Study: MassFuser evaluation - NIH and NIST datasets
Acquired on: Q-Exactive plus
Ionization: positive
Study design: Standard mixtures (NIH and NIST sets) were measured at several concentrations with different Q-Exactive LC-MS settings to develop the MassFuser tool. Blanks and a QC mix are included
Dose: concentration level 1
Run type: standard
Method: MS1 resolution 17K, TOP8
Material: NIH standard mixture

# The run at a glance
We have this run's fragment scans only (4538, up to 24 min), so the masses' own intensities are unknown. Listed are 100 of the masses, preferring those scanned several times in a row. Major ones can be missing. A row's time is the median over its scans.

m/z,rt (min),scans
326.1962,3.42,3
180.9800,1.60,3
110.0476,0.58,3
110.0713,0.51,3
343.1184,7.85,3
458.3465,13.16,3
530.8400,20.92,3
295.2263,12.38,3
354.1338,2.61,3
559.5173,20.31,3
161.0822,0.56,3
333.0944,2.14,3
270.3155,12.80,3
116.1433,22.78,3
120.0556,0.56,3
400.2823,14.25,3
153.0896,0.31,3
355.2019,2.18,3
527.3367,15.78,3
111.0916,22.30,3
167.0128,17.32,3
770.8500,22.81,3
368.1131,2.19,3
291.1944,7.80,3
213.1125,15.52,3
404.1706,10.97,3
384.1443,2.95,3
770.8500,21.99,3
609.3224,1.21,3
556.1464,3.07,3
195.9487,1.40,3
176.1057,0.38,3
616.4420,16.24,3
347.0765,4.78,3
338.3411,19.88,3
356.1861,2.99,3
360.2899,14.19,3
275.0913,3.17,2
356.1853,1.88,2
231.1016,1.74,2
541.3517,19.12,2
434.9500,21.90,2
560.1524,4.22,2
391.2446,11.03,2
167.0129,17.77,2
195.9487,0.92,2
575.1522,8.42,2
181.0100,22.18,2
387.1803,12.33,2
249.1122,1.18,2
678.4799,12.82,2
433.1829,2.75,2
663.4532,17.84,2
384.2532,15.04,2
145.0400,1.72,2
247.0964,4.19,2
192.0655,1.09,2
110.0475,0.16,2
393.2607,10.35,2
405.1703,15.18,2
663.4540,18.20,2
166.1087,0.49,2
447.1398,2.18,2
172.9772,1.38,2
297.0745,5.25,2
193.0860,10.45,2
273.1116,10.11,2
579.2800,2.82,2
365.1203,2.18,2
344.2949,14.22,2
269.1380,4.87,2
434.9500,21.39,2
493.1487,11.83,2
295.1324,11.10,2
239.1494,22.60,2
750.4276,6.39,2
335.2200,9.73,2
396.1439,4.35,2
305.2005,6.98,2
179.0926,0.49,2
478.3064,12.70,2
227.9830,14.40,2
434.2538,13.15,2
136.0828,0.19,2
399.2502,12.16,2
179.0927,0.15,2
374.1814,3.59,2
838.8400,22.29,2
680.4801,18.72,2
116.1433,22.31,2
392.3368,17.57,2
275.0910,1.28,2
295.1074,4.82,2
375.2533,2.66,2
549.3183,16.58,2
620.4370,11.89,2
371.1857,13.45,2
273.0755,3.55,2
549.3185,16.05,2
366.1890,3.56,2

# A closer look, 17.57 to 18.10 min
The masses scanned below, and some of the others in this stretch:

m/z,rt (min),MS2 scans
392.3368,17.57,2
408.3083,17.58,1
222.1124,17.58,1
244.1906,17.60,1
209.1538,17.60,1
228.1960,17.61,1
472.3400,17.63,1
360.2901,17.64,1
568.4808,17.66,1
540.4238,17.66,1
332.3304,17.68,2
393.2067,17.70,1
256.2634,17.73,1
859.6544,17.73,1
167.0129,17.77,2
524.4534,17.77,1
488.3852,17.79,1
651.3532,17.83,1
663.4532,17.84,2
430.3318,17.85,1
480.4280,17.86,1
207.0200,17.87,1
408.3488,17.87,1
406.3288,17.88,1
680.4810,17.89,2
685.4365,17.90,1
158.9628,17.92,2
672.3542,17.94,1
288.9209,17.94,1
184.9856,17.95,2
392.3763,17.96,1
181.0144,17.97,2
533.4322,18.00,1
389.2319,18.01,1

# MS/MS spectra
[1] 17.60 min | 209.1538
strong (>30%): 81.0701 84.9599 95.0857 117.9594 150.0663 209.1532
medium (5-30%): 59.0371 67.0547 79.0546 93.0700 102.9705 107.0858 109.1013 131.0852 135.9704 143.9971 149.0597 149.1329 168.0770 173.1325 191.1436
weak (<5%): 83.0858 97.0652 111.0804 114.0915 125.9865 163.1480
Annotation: Composition C13H21O2+; not identified further.

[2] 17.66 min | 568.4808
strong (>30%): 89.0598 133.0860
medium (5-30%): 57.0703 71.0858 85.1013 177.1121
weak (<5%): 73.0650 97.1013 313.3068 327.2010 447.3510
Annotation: [M+NH4]+ of C30H62O8; a weak lead is CCCCCCCCCCCCCCCCOCCOCCOCCOCCOCCOCCOCCO or something close to it. Confidence 0.64. Class: Organooxygen compounds.
Peak assignments:
  57.0703 = C4H9+
  71.0858 = C5H11+
  73.0650 = C4H9O+
  85.1013 = C6H13+
  97.1013 = C7H13+
  327.2010 = C14H31O8+

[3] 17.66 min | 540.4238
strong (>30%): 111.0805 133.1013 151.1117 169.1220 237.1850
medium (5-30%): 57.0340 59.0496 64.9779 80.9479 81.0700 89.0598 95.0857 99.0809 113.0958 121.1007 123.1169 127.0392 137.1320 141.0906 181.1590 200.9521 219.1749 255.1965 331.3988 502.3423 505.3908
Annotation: Low-mass fragments fit 151.1117 C10H15O+, 137.1320 C10H17+, 133.1013 C10H13+, 127.0392 C6H7O3+, 123.1169 C9H15+, 121.1007 C9H13+, 111.0805 C7H11O+, 99.0809 C6H11O+, 95.0857 C7H11+, 89.0598 C4H9O2+, 81.0700 C6H9+, 59.0496 C3H7O+, 57.0340 C3H5O+. Ranked ion formulas (unconfirmed): C31H58NO6+, score 0.34. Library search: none.

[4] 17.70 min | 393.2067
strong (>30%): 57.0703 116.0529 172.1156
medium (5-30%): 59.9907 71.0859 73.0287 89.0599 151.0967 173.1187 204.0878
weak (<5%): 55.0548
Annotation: Ion C18H37N2OS3+, likely [M+H]+ of C18H36N2OS3; structure open. Confidence 0.87.
Peak assignments:
  55.0548 = C4H7+
  57.0703 = C4H9+
  59.9907 = CH2NS+
  71.0859 = C5H11+
  116.0529 = C5H10NS+
  172.1156 = C9H18NS+
  204.0878 = C9H18NS2+
Possible structures for C18H36N2OS3 [M+H]+ (probability):
  CCCCN(CCCC)C(=O)SSC(=S)N(CCCC)CCCC (in silico): 16%
  CCCCN(CCCC)C(=S)S(=O)C(=S)N(CCCC)CCCC (in silico): 3%
  none of these: 81%

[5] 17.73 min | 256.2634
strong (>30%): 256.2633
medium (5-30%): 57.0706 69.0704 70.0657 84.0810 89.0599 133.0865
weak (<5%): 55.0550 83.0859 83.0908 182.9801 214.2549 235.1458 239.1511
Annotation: Ion formula probably C16H34NO+.

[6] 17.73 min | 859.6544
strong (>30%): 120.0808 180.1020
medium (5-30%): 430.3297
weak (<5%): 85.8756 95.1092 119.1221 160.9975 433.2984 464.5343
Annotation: Tentatively the lipid FA 18:1 amide of phenylalanine (C27H43NO3, [2M+H]+). This ion alone may not settle the call. Confidence 0.57.
Peak assignments:
  120.0808 = C8H10N+
  180.1020 = C10H14NO2+

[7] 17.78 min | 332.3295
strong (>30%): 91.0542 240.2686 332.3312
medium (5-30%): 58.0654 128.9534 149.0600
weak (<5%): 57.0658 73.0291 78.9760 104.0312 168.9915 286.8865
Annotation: [M]+ of C23H42N; probably Benzyl-dimethyl-tetradecylammonium, CCCCCCCCCCCCCC[N+](C)(C)Cc1ccccc1 or a near isomer. Confidence 0.77. Class: Benzene and substituted derivatives. A better scan would help confirm this.
Peak assignments:
  58.0654 = C3H8N+
  91.0542 = C7H7+
  240.2686 = C16H34N+
  332.3312 = C23H42N+ precursor

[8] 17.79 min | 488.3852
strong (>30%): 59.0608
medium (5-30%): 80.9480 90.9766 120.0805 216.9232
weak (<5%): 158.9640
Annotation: Low-mass fragments fit 120.0805 C8H10N+, 59.0608 C2H7N2+. No formula scored well. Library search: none.

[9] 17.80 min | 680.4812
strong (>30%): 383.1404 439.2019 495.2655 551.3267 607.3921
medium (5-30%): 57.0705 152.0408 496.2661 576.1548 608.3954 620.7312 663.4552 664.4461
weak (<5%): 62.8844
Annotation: Likely Tris(2,4-di-tert-butylphenyl)phosphate, CC(C)(C)c1ccc(OP(=O)(Oc2ccc(C(C)(C)C)cc2C(C)(C)C)Oc2ccc(C(C)(C)C)cc2C(C)(C)C)c(C(C)(C)C)c1 (C42H63O4P, [M+NH4]+). Confidence 0.85. Class: Organic phosphoric acids and derivatives.
Peak assignments:
  57.0705 = C4H9+ (*C(C)(C)C)
  383.1404 = C22H24O4P+
  439.2019 = C26H32O4P+
  495.2655 = C30H40O4P+
  551.3267 = C34H48O4P+
  607.3921 = C38H56O4P+
  663.4552 = C42H64O4P+
  664.4461 = C41H63NO4P+
Possible structures for C42H63O4P [M+NH4]+ (probability):
  Tris(2,4-di-tert-butylphenyl)phosphate, CC(C)(C)c1ccc(OP(=O)(Oc2ccc(C(C)(C)C)cc2C(C)(C)C)Oc2ccc(C(C)(C)C)cc2C(C)(C)C)c(C(C)(C)C)c1: 85%
  none of these: 15%

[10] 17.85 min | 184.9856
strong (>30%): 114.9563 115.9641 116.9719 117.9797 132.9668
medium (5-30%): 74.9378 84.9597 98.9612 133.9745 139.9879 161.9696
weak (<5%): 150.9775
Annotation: Reads as inorganic or metal-containing ion. Confidence 0.80.

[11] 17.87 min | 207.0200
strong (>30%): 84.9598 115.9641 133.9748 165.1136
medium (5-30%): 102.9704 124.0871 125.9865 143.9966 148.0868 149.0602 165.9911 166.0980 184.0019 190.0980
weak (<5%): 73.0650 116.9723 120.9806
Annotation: Reads as inorganic or metal-containing ion. A better scan would help confirm this. Confidence 0.78.

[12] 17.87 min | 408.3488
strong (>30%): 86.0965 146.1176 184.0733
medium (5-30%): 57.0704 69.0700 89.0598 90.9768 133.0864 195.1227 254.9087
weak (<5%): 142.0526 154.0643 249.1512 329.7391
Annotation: Low-mass fragments fit 146.1176 C7H16NO2+, 133.0864 C6H13O3+, 89.0598 C4H9O2+, 86.0965 C5H12N+, 69.0700 C5H9+, 57.0704 C4H9+. No formula scored well. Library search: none.

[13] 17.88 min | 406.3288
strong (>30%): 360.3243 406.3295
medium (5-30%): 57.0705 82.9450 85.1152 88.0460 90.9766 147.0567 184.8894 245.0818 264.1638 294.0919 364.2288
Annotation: Precursor loses CH2O2 to 360.3243. Low-mass fragments fit 57.0705 C4H9+. No formula scored well. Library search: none.

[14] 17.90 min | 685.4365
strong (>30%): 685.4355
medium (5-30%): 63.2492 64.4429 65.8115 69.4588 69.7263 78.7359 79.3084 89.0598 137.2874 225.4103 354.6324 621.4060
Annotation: Elutes with scan 9, and together they fit one molecule, C42H63O4P, as [M+NH4]+ there and [M+Na]+ here. The ion is then C42H63NaO4P+.

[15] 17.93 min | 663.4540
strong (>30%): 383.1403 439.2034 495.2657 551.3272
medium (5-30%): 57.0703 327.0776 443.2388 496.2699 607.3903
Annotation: Appears at about the same time as scan 9, and together they fit one molecule, C42H63O4P, as [M+NH4]+ there and [M+H]+ here. Likely Tris(2,4-di-tert-butylphenyl)phosphate, CC(C)(C)c1ccc(OP(=O)(Oc2ccc(C(C)(C)C)cc2C(C)(C)C)Oc2ccc(C(C)(C)C)cc2C(C)(C)C)c(C(C)(C)C)c1 (C42H63O4P, [M+H]+). Confidence 0.81. Class: Organic phosphoric acids and derivatives.
Peak assignments:
  57.0703 = C4H9+ (*C(C)(C)C)
  327.0776 = C18H16O4P+
  383.1403 = C22H24O4P+
  439.2034 = C26H32O4P+
  495.2657 = C30H40O4P+
  551.3272 = C34H48O4P+
  607.3903 = C38H56O4P+
Possible structures for C42H63O4P [M+H]+ (probability):
  Tris(2,4-di-tert-butylphenyl)phosphate, CC(C)(C)c1ccc(OP(=O)(Oc2ccc(C(C)(C)C)cc2C(C)(C)C)Oc2ccc(C(C)(C)C)cc2C(C)(C)C)c(C(C)(C)C)c1: 81%
  none of these: 19%

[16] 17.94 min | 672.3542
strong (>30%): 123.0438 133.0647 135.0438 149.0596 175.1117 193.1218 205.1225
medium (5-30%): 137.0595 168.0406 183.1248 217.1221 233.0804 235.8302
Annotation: Ranked ion formulas (unconfirmed): C40H50NO8+, score 0.22. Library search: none.

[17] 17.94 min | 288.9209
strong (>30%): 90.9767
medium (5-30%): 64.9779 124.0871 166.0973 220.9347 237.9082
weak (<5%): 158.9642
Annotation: Reads as inorganic or metal-containing ion. Confidence 0.80.

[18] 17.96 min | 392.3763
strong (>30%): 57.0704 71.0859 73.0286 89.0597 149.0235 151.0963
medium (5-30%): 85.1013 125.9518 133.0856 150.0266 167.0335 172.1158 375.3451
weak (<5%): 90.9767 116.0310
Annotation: Low-mass fragments fit 89.0597 C4H9O2+, 85.1013 C6H13+, 73.0286 C3H5O2+, 71.0859 C5H11+, 57.0704 C4H9+. No formula scored well. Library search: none.

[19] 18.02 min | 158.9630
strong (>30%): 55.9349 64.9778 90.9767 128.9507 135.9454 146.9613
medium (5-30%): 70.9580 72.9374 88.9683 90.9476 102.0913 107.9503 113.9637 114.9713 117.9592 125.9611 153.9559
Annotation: Reads as salt cluster ion. Confidence 0.80.

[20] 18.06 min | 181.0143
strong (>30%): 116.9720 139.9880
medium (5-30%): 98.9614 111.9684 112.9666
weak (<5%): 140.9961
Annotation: Reads as inorganic or metal-containing ion. Confidence 0.80.

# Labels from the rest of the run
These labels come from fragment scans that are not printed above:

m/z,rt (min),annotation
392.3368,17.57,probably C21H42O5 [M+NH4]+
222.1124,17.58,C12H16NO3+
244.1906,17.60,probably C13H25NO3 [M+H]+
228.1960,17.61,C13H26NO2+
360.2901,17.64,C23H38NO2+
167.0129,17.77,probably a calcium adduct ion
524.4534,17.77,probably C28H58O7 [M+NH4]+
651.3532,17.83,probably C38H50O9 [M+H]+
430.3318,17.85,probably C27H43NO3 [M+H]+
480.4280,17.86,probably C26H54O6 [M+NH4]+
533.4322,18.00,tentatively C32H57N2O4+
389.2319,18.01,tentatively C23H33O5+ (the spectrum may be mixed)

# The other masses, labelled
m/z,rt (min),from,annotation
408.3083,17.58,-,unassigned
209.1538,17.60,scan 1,probably C13H21O2+
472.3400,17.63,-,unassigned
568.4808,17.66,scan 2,"tentatively CCCCCCCCCCCCCCCCOCCOCCOCCOCCOCCOCCOCCO or an isomer, C30H62O8 [M+NH4]+, usually a lab contaminant"
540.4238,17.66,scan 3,unassigned
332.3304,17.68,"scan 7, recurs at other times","likely Benzyl-dimethyl-tetradecylammonium or an isomer, C23H42N [M]+, usually a lab contaminant (perhaps background, or a peak's tail)"
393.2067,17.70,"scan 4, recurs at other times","probably C18H36N2OS3 [M+H]+ (perhaps background, or a peak's tail)"
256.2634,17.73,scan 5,tentatively C16H34NO+
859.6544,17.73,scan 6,"tentatively FA 18:1 amide of phenylalanine, C27H43NO3 [2M+H]+"
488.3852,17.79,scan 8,unassigned
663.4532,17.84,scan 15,"likely Tris(2,4-di-tert-butylphenyl)phosphate, C42H63O4P [M+H]+, usually a lab contaminant"
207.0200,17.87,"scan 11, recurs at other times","probably an inorganic or metal-containing ion (perhaps background, or a peak's tail)"
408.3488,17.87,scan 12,unassigned
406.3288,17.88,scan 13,unassigned
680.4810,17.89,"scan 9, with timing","probably [M+NH4]+ of the molecule that gives 663.4532 (likely Tris(2,4-di-tert-butylphenyl)phosphate), usually a lab contaminant"
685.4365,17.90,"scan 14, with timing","probably [M+Na]+ of the molecule that gives 663.4532 (likely Tris(2,4-di-tert-butylphenyl)phosphate), usually a lab contaminant"
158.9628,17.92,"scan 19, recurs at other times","probably a salt cluster ion (perhaps background, or a peak's tail)"
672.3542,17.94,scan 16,unassigned
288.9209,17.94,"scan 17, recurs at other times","probably an inorganic or metal-containing ion (perhaps background, or a peak's tail)"
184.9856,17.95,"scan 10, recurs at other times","probably an inorganic or metal-containing ion (perhaps background, or a peak's tail)"
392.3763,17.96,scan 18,unassigned
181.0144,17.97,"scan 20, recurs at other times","probably an inorganic or metal-containing ion (perhaps background, or a peak's tail)"

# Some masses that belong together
- At 17.84 min, 3 masses probably come from one molecule, likely Tris(2,4-di-tert-butylphenyl)phosphate (C42H63O4P), usually a lab contaminant: 663.4532 [M+H]+, 685.4365 [M+Na]+ and 680.4810 [M+NH4]+.